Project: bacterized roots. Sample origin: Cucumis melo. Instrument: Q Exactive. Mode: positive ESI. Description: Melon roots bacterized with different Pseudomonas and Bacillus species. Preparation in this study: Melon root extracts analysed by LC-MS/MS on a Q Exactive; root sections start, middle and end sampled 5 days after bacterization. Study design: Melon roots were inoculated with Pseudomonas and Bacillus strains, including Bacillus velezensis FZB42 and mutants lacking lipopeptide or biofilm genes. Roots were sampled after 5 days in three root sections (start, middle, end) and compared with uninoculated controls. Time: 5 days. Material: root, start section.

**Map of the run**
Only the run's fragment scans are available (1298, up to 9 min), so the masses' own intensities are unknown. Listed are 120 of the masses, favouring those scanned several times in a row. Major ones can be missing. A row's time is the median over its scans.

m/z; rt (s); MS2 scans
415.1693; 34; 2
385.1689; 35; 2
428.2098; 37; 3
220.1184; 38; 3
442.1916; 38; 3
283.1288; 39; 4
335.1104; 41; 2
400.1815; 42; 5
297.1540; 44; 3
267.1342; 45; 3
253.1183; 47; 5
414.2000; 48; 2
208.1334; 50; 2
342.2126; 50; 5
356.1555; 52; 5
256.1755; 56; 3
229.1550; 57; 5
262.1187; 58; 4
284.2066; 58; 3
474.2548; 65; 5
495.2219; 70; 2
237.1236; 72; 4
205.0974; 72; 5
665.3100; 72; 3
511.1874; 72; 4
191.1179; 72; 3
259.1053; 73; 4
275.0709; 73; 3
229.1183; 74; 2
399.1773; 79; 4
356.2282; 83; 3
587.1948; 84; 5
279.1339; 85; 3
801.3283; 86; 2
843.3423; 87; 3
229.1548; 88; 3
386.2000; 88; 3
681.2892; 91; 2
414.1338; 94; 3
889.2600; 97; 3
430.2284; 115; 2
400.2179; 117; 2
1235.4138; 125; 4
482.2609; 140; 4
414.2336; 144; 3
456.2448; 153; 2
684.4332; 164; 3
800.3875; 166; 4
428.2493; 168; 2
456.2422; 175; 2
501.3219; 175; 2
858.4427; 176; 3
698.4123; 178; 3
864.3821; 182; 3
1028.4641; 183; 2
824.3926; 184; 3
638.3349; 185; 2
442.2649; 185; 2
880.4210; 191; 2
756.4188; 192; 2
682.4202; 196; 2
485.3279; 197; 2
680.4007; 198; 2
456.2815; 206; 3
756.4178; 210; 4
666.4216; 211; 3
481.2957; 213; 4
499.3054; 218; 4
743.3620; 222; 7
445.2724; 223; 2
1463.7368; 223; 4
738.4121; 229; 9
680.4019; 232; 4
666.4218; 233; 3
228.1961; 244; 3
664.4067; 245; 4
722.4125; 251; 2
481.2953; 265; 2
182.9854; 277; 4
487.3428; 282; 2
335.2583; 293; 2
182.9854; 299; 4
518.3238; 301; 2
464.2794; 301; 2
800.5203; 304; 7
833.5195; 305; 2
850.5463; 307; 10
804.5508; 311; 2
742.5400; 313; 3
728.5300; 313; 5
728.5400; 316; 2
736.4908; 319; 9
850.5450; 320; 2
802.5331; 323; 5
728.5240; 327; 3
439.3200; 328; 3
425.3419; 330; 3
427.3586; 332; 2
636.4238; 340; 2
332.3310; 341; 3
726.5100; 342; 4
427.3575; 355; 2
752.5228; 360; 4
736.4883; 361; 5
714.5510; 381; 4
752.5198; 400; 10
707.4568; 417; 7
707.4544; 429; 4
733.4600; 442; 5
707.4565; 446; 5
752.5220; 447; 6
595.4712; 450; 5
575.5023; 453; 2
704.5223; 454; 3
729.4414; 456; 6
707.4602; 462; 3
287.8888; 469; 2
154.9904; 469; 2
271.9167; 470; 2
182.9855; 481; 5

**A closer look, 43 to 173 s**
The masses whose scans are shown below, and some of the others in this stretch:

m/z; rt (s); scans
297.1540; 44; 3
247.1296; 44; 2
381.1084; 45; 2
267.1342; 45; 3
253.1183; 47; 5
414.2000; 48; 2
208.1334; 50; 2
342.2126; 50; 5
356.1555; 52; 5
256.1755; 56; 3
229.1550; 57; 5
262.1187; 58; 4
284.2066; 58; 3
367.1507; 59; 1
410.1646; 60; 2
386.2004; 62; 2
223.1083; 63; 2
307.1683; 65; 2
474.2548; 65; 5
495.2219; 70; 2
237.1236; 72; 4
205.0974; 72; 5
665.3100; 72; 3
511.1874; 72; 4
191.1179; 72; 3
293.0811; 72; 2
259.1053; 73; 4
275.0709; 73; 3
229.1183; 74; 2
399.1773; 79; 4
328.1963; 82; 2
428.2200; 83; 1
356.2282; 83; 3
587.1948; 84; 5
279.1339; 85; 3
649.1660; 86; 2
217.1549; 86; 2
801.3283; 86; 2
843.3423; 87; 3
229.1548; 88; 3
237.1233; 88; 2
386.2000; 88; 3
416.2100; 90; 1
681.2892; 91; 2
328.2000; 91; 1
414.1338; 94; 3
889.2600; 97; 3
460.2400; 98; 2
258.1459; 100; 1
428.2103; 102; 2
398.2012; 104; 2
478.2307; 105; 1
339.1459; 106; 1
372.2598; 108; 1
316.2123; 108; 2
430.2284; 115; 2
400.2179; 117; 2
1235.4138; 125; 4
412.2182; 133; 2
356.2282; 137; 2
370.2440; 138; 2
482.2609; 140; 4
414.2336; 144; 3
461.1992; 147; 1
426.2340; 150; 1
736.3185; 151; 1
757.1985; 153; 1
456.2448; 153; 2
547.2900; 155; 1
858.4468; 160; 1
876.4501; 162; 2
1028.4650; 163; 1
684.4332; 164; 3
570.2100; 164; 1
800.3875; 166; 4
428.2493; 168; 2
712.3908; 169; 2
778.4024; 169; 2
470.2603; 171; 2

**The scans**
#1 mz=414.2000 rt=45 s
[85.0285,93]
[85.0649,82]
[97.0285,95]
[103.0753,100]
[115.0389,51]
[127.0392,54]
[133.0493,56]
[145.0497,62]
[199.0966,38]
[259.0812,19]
Small ions: 145.0497 C6H9O4+, 127.0392 C6H7O3+, 115.0389 C5H7O3+, 103.0753 C5H11O2+, 97.0285 C5H5O2+, 85.0649 C5H9O+, 85.0285 C4H5O2+. Formula: undetermined. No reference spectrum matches.

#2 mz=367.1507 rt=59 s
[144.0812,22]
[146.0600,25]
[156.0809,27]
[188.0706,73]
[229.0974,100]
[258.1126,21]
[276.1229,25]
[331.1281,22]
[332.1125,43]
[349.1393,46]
[M+H]+ of C17H22N2O7; probably 1-beta-D-Glucopyranosyl-L-tryptophan, NC(Cc1cn(C2OC(CO)C(O)C(O)C2O)c2ccccc12)C(=O)O or a near isomer.
Assigned peaks: 349.1393 C17H21N2O6+ (H2O lost); 332.1125 C17H18NO6+ (H2O + NH3 lost); 331.1281 C17H19N2O5+ (2 H2O lost); 276.1229 C15H18NO4+ (C2H5NO3 lost); 258.1126 C15H16NO3+; 229.0974 C13H13N2O2+; 188.0706 C11H10NO2+; 156.0809 C11H10N+; 146.0600 C9H8NO+; 144.0812 C10H10N+

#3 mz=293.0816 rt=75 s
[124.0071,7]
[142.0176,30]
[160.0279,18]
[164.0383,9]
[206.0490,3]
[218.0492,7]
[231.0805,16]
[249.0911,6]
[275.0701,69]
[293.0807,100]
Likely calcium adduct ion: CaC12H17N2O4+.

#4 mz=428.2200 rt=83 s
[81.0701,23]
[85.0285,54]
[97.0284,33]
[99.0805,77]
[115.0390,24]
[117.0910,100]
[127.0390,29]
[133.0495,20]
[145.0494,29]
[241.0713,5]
Candidate ion formulas, none certain: C21H35NO6P+ 0.52. Under C21H35NO6P+: fragments: 127.0390 C6H7O3+, 117.0910 C6H13O2+, 115.0390 C5H7O3+, 99.0805 C6H11O+, 97.0284 C5H5O2+, 85.0285 C4H5O2+, 81.0701 C6H9+. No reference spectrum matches.

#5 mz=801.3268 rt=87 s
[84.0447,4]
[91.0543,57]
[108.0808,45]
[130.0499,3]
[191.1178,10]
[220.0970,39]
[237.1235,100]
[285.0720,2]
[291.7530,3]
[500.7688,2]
Small ions: 108.0808 C7H10N+, 91.0543 C7H7+. Formula: undetermined. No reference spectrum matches.

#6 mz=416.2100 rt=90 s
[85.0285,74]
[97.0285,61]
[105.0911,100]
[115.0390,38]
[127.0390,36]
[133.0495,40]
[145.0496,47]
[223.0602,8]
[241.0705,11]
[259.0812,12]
Small ions: 145.0496 C6H9O4+, 127.0390 C6H7O3+, 115.0390 C5H7O3+, 105.0911 C5H13O2+, 97.0285 C5H5O2+, 85.0285 C4H5O2+. Candidate ion formulas, none certain: C20H34NO6S+ 0.49. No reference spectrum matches.

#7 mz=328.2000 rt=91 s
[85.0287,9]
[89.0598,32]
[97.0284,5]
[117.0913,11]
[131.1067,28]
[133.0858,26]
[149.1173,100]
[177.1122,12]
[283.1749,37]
Small ions: 149.1173 C7H17O3+, 133.0858 C6H13O3+, 131.1067 C7H15O2+, 117.0913 C6H13O2+, 89.0598 C4H9O2+, 85.0287 C4H5O2+. Formula: undetermined. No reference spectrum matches.

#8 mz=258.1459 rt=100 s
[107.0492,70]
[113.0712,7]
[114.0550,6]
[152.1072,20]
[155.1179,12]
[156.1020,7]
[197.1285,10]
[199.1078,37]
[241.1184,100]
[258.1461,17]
C11H20N3O4+; most likely C11H19N3O4 as [M+H]+. No structure assigned. Likely class: Carboxylic acids and derivatives.
Assigned peaks: 258.1461 C11H20N3O4+ (precursor); 241.1184 C11H17N2O4+ (NH3 lost); 199.1078 C9H15N2O3+ (C2H5NO lost); 197.1285 C10H17N2O2+ (CH3NO2 lost); 156.1020 C8H14NO2+; 155.1179 C8H15N2O+; 152.1072 C9H14NO+; 114.0550 C5H8NO2+; 113.0712 C5H9N2O+; 107.0492 C7H7O+

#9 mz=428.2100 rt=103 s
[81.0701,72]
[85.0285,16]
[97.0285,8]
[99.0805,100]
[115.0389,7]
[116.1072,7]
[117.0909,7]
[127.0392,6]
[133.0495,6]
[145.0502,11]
Candidate ion formulas, none certain: C21H34NO6S+ 0.63. Under C21H34NO6S+: assigned product ions: 145.0502 C6H9O4+, 133.0495 C5H9O4+, 127.0392 C6H7O3+, 117.0909 C6H13O2+, 116.1072 C6H14NO+, 115.0389 C5H7O3+, 99.0805 C6H11O+, 97.0285 C5H5O2+, 85.0285 C4H5O2+, 81.0701 C6H9+. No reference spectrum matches.

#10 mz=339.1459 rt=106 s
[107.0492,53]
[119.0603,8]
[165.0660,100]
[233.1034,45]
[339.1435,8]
Candidate ion formulas, none certain: C18H19N4O3+ 0.70. The first would be C18H18N4O3 as [M+H]+. Under C18H19N4O3+: fragments: 233.1034 C11H13N4O2+, 165.0660 C8H9N2O2+, 119.0603 C7H7N2+, 107.0492 C7H7O+. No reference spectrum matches.

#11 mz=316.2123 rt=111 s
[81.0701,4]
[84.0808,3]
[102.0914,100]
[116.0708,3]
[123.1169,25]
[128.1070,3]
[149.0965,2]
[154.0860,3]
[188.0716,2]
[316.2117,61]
C16H30NO5+; most likely C16H29NO5 as [M+H]+. No structure assigned. Likely class: Fatty Acyls.
Chance of each structure for C16H29NO5 [M+H]+: COC(=O)CCC(=O)OCCN1C(C)(C)CC(O)CC1(C)C 0.11; CC1(C)CC(OC(=O)CCCC(=O)O)CC(C)(C)N1CCO (in silico) 0.03; COC(=O)CCC(=O)OC1CC(C)(C)N(CCO)C(C)(C)C1 (in silico) 0.03; something else 0.83
Assigned peaks: 316.2117 C16H30NO5+ (precursor); 123.1169 C9H15+; 102.0914 C5H12NO+; 81.0701 C6H9+

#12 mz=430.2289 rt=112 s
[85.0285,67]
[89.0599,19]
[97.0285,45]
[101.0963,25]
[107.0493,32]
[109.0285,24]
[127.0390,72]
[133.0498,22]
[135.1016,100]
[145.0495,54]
C17H36NO11+; most likely C17H32O11 as [M+NH4]+. No structure assigned.
Assigned peaks: 145.0495 C6H9O4+; 135.1016 C6H15O3+; 133.0498 C5H9O4+; 127.0390 C6H7O3+; 109.0285 C6H5O2+; 107.0493 C7H7O+; 101.0963 C6H13O+; 97.0285 C5H5O2+; 89.0599 C4H9O2+; 85.0285 C4H5O2+

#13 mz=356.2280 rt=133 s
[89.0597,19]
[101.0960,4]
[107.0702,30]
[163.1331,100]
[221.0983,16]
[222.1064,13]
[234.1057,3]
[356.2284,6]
Ion formula probably C15H34NO8+.
Assigned peaks: 356.2284 C15H34NO8+ (precursor); 163.1331 C8H19O3+; 107.0702 C4H11O3+; 89.0597 C4H9O2+

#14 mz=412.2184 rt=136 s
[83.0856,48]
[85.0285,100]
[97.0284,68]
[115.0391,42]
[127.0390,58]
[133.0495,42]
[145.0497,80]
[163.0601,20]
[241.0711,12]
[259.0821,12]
[M+NH4]+ of C17H30O10; probably 3-Hexenylvicianoside, CCC=CCCOC1OC(COC2OCC(O)C(O)C2O)C(O)C(O)C1O or a near isomer. Likely class: Fatty Acyls.
Chance of each structure for C17H30O10 [M+NH4]+: 3-Hexenylvicianoside, CCC=CCCOC1OC(COC2OCC(O)C(O)C2O)C(O)C(O)C1O 0.40; CCC=CCCOC1OC(COC2OC(CO)C(O)C2O)C(O)C(O)C1O 0.09; CCC=CCCOC1OC(COC2OCC(O)(CO)C2O)C(O)C(O)C1O 0.04; something else 0.47
Assigned peaks: 163.0601 C6H11O5+; 145.0497 C6H9O4+; 133.0495 C5H9O4+; 127.0390 C6H7O3+; 115.0391 C5H7O3+; 97.0284 C5H5O2+; 85.0285 C4H5O2+; 83.0856 C6H11+

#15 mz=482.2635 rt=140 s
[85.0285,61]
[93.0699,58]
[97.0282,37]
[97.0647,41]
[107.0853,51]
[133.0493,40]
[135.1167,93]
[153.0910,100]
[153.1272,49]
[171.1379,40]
Small ions: 171.1379 C10H19O2+, 153.1272 C10H17O+, 135.1167 C10H15+, 107.0853 C8H11+, 97.0647 C6H9O+, 97.0282 C5H5O2+, 93.0699 C7H9+, 85.0285 C4H5O2+. Formula: undetermined. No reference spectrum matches.

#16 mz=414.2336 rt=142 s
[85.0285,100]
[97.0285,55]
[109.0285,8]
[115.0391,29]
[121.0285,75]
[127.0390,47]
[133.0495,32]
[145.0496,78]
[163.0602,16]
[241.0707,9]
[M+NH4]+ of C17H32O10; a weak lead is hexyl 6-O-pentopyranosylhexopyranoside, CCCCCCOC1OC(COC2OCC(O)C(O)C2O)C(O)C(O)C1O or something close to it. Likely class: Fatty Acyls.
Chance of each structure for C17H32O10 [M+NH4]+: hexyl 6-O-pentopyranosylhexopyranoside, CCCCCCOC1OC(COC2OCC(O)C(O)C2O)C(O)C(O)C1O 0.42; 1-Hexanol arabinosylglucoside, CCCCCCOC1OC(COC2OC(CO)C(O)C2O)C(O)C(O)C1O 0.09; something else 0.49
Assigned peaks: 163.0602 C6H11O5+; 145.0496 C6H9O4+; 133.0495 C5H9O4+; 127.0390 C6H7O3+; 121.0285 C7H5O2+; 115.0391 C5H7O3+; 109.0285 C6H5O2+; 97.0285 C5H5O2+; 85.0285 C4H5O2+

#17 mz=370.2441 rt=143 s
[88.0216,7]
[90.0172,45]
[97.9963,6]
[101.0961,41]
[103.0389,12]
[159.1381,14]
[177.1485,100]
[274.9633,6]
Small ions: 159.1381 C9H19O2+, 103.0389 C4H7O3+, 101.0961 C6H13O+. Formula: undetermined. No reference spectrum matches.

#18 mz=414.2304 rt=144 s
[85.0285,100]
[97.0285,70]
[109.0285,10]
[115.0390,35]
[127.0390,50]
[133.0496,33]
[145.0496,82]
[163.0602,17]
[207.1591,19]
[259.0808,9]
Small ions: 163.0602 C6H11O5+, 127.0390 C6H7O3+, 115.0390 C5H7O3+, 109.0285 C6H5O2+, 97.0285 C5H5O2+, 85.0285 C4H5O2+. Candidate ion formulas, none certain: C21H36NO5S+ 0.47. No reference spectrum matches.

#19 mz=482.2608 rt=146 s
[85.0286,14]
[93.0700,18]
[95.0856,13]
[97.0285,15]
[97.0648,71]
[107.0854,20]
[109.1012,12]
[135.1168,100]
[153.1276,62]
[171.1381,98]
C21H40NO11+; most likely C21H36O11 as [M+NH4]+. No structure assigned.
Assigned peaks: 171.1381 C10H19O2+; 153.1276 C10H17O+; 135.1168 C10H15+; 109.1012 C8H13+; 107.0854 C8H11+; 97.0648 C6H9O+; 97.0285 C5H5O2+; 95.0856 C7H11+; 93.0700 C7H9+; 85.0286 C4H5O2+

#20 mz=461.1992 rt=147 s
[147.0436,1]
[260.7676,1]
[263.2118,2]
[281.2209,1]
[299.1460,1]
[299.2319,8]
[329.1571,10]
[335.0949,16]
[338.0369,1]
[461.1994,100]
Ion formula probably C19H34NaO11+.
Assigned peaks: 461.1994 C19H34NaO11+ (precursor); 335.0949 C11H20NaO10+; 329.1571 C14H26NaO7+; 299.1460 C13H24NaO6+; 147.0436 C9H7O2+

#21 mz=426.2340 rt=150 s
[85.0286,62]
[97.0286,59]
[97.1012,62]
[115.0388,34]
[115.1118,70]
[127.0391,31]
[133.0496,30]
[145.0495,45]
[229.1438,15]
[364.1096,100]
Ion formula probably C18H36NO10+.
Assigned peaks: 229.1438 C12H21O4+; 145.0495 C6H9O4+; 133.0496 C5H9O4+; 127.0391 C6H7O3+; 115.1118 C7H15O+; 115.0388 C5H7O3+; 97.1012 C7H13+; 97.0286 C5H5O2+; 85.0286 C4H5O2+

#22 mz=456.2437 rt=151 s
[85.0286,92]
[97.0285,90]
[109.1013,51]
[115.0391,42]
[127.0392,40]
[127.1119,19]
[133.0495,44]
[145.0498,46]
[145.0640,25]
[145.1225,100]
C19H38NO11+; most likely C19H34O11 as [M+NH4]+. No structure assigned. Likely class: Fatty Acyls.
Assigned peaks: 145.1225 C8H17O2+; 145.0640 C10H9O+; 145.0498 C6H9O4+; 133.0495 C5H9O4+; 127.1119 C8H15O+; 127.0392 C6H7O3+; 115.0391 C5H7O3+; 109.1013 C8H13+; 97.0285 C5H5O2+; 85.0286 C4H5O2+

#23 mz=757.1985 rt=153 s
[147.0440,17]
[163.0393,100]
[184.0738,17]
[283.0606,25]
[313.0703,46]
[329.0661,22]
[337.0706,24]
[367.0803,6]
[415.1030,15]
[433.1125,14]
[M+H]+ of C36H36O18; a weak lead is O=C(C=Cc1ccc(O)c(O)c1)OCC1OC(OC2C(c3c(O)cc4oc(-c5ccc(O)cc5)cc(=O)c4c3O)OC(CO)C(O)C2O)C(O)C(O)C1O or something close to it. Likely class: Flavonoids.
Chance of each structure for C36H36O18 [M+H]+: O=C(C=Cc1ccc(O)c(O)c1)OCC1OC(OC2C(c3c(O)cc4oc(-c5ccc(O)cc5)cc(=O)c4c3O)OC(CO)C(O)C2O)C(O)C(O)C1O 0.23; Isovitexin 7-O-(6'''-caffeoyl)-glucopyranoside, O=C(C=Cc1ccc(O)c(O)c1)OCC1OC(Oc2cc3oc(-c4ccc(O)cc4)cc(=O)c3c(O)c2C2OC(CO)C(O)C(O)C2O)C(O)C(O)C1O 0.08; something else 0.69
Assigned peaks: 433.1125 C21H21O10+; 415.1030 C21H19O9+; 367.0803 C20H15O7+; 337.0706 C19H13O6+; 329.0661 C17H13O7+; 313.0703 C17H13O6+; 283.0606 C16H11O5+; 163.0393 C9H7O3+; 147.0440 C9H7O2+

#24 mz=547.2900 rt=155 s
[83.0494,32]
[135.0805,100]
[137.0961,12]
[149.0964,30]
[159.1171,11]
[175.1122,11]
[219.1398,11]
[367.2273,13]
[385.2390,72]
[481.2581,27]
Composition C30H43O9+; not identified further. Likely class: Steroids and steroid derivatives.
Chance of each structure for C30H44O10 [M+H-H2O]+: CC(=O)C1C(O)CC2(C)C3CC=C4C(CC(OC5OC(CO)C(O)C(O)C5O)C(=O)C4(C)C)C3(C)C(=O)CC12C 0.25; something else 0.75
Assigned peaks: 481.2581 C29H37O6+; 385.2390 C24H33O4+; 367.2273 C24H31O3+; 175.1122 C12H15O+; 159.1171 C12H15+; 149.0964 C10H13O+; 137.0961 C9H13O+; 135.0805 C9H11O+; 83.0494 C5H7O+

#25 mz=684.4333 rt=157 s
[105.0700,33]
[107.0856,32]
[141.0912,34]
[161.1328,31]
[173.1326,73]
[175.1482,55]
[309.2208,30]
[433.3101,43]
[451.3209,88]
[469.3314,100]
C36H62NO11+; most likely C36H58O11 as [M+NH4]+. No structure assigned.
Assigned peaks: 309.2208 C22H29O+; 175.1482 C13H19+; 173.1326 C13H17+; 161.1328 C12H17+; 141.0912 C8H13O2+; 107.0856 C8H11+; 105.0700 C8H9+

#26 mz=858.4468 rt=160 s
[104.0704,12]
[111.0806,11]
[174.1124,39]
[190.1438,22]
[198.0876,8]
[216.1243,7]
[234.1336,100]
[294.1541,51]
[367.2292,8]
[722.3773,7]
Small ions: 174.1124 C8H16NO3+, 111.0806 C7H11O+, 104.0704 C4H10NO2+. Formula: undetermined. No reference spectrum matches.

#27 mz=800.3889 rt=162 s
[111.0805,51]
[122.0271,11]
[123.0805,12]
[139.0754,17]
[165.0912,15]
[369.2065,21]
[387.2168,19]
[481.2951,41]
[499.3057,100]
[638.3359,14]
C39H62NO14S+; most likely C39H61NO14S as [M+H]+. No structure assigned. Likely class: Steroids and steroid derivatives.
Chance of each structure for C39H61NO14S [M+H]+: CC1(C)C(=O)C(OC2OC(CO)C(O)C(O)C2O)CC2C1=CCC1C2(C)C(=O)CC2(C)C(C(C)(O)C(=O)CC(SCC(N)C(=O)O)C(C)(C)O)C(O)CC12C (in silico) 0.14; something else 0.86
Assigned peaks: 638.3359 C33H52NO9S+; 499.3057 C30H43O6+; 481.2951 C30H41O5+; 387.2168 C23H31O5+; 369.2065 C23H29O4+; 165.0912 C10H13O2+; 139.0754 C8H11O2+; 123.0805 C8H11O+; 122.0271 C3H8NO2S+; 111.0805 C7H11O+

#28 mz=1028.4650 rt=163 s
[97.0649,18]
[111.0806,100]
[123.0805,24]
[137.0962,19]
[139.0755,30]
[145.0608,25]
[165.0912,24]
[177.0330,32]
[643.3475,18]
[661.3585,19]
Ion formula probably C48H74N3O19S+. This scan alone may not settle the call.
Assigned peaks: 165.0912 C10H13O2+; 145.0608 C5H9N2O3+; 139.0755 C8H11O2+; 137.0962 C9H13O+; 123.0805 C8H11O+; 111.0806 C7H11O+; 97.0649 C6H9O+

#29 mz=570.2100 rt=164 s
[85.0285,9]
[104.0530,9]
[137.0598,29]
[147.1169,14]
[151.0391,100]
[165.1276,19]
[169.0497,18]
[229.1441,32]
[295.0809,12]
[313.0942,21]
Small ions: 169.0497 C8H9O4+, 165.1276 C11H17O+, 147.1169 C11H15+, 85.0285 C4H5O2+. Candidate ion formulas, none certain: C31H33NNaO8+ 0.09. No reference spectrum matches.

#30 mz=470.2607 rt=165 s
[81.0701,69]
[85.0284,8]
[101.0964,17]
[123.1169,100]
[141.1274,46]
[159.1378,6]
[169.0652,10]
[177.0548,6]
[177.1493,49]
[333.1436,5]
Ion formula probably C20H40NO11+.
Assigned peaks: 177.1493 C9H21O3+; 177.0548 C10H9O3+; 169.0652 C12H9O+; 159.1378 C9H19O2+; 141.1274 C9H17O+; 123.1169 C9H15+; 101.0964 C6H13O+; 85.0284 C4H5O2+; 81.0701 C6H9+

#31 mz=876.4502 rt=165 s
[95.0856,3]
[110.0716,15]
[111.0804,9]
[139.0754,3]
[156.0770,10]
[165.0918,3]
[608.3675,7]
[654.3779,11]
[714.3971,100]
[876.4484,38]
Losses from the precursor: C6H10O5 to 714.3971. Small ions: 156.0770 C6H10N3O2+, 111.0804 C7H11O+. Formula: undetermined. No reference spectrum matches.

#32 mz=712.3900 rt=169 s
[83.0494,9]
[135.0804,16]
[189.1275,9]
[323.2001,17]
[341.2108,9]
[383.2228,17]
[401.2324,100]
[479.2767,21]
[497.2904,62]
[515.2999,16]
C36H58NO13+; most likely C36H54O13 as [M+NH4]+. No structure assigned. Likely class: Steroids and steroid derivatives.
Assigned peaks: 515.2999 C30H43O7+; 401.2324 C24H33O5+; 383.2228 C24H31O4+; 341.2108 C22H29O3+; 323.2001 C22H27O2+; 189.1275 C13H17O+; 135.0804 C9H11O+; 83.0494 C5H7O+

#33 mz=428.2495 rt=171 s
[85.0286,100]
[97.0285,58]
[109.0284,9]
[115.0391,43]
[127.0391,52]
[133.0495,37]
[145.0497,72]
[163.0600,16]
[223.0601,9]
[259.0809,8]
C18H38NO10+; most likely C18H34O10 as [M+NH4]+. No structure assigned. Likely class: Fatty Acyls.
Assigned peaks: 223.0601 C11H11O5+; 163.0600 C6H11O5+; 145.0497 C6H9O4+; 133.0495 C5H9O4+; 127.0391 C6H7O3+; 115.0391 C5H7O3+; 109.0284 C6H5O2+; 97.0285 C5H5O2+; 85.0286 C4H5O2+

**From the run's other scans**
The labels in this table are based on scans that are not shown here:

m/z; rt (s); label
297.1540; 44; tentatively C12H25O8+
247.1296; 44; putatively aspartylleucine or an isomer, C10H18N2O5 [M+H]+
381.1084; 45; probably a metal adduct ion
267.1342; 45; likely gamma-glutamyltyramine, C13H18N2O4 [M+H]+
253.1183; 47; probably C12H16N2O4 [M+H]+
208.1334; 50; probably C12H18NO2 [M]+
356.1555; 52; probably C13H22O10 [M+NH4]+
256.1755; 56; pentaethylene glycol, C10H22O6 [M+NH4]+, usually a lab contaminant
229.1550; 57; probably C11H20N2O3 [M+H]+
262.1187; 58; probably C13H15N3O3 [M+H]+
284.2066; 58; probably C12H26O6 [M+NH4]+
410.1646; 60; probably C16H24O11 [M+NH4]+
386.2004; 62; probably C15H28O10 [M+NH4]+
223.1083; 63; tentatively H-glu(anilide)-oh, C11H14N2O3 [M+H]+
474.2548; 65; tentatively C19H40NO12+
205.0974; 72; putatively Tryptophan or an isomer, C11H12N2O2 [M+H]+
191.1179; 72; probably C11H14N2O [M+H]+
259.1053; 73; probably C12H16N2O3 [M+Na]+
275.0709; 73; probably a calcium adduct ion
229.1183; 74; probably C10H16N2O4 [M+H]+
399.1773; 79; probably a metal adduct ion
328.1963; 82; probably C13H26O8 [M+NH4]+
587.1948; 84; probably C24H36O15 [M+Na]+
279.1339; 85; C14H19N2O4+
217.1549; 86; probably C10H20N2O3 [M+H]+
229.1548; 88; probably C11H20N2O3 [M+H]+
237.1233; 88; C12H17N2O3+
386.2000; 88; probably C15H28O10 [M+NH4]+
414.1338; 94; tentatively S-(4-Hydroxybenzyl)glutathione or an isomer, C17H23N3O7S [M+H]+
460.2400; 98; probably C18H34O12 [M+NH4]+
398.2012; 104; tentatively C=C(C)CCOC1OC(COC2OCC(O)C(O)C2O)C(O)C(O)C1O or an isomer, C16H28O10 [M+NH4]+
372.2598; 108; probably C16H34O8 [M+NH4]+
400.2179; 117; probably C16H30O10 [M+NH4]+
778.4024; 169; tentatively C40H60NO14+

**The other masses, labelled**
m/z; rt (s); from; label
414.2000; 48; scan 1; not assigned
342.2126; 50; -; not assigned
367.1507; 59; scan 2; likely 1-beta-D-Glucopyranosyl-L-tryptophan or an isomer, C17H22N2O7 [M+H]+
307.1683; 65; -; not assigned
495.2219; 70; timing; probably [2M+Na]+ of the molecule that gives 259.1053 (C12H16N2O3)
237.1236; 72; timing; probably [M+H]+ of the molecule that gives 259.1053 (C12H16N2O3)
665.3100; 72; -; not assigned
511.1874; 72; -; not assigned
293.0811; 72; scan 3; probably a calcium adduct ion
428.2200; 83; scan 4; not assigned
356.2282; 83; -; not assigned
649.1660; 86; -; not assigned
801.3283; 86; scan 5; not assigned
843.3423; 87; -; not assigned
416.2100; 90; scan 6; not assigned
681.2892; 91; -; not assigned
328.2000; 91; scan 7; not assigned
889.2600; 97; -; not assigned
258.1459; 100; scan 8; probably C11H19N3O4 [M+H]+
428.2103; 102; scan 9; not assigned
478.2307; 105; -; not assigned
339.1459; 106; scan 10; not assigned
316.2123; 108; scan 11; probably C16H29NO5 [M+H]+
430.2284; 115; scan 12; probably C17H32O11 [M+NH4]+
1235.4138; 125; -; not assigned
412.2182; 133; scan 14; likely 3-Hexenylvicianoside or an isomer, C17H30O10 [M+NH4]+
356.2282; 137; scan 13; tentatively C15H34NO8+
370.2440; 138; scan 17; not assigned
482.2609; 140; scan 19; probably C21H36O11 [M+NH4]+
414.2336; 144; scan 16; tentatively hexyl 6-O-pentopyranosylhexopyranoside or an isomer, C17H32O10 [M+NH4]+
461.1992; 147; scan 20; tentatively C19H34NaO11+
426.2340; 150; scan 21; tentatively C18H36NO10+
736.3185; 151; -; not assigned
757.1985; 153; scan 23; tentatively O=C(C=Cc1ccc(O)c(O)c1)OCC1OC(OC2C(c3c(O)cc4oc(-c5ccc(O)cc5)cc(=O)c4c3O)OC(CO)C(O)C2O)C(O)C(O)C1O or an isomer, C36H36O18 [M+H]+
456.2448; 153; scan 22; probably C19H34O11 [M+NH4]+
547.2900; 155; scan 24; C30H43O9+
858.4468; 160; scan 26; not assigned
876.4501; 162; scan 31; not assigned
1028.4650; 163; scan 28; tentatively C48H74N3O19S+
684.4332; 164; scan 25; probably C36H58O11 [M+NH4]+
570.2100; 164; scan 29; not assigned
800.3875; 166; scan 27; probably C39H61NO14S [M+H]+
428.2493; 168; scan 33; probably C18H34O10 [M+NH4]+
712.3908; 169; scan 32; probably C36H54O13 [M+NH4]+
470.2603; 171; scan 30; tentatively C20H40NO11+

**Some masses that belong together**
- At 73 s, 3 masses probably come from one molecule, C12H16N2O3: 259.1053 [M+Na]+, 237.1236 [M+H]+ and 495.2219 [2M+Na]+.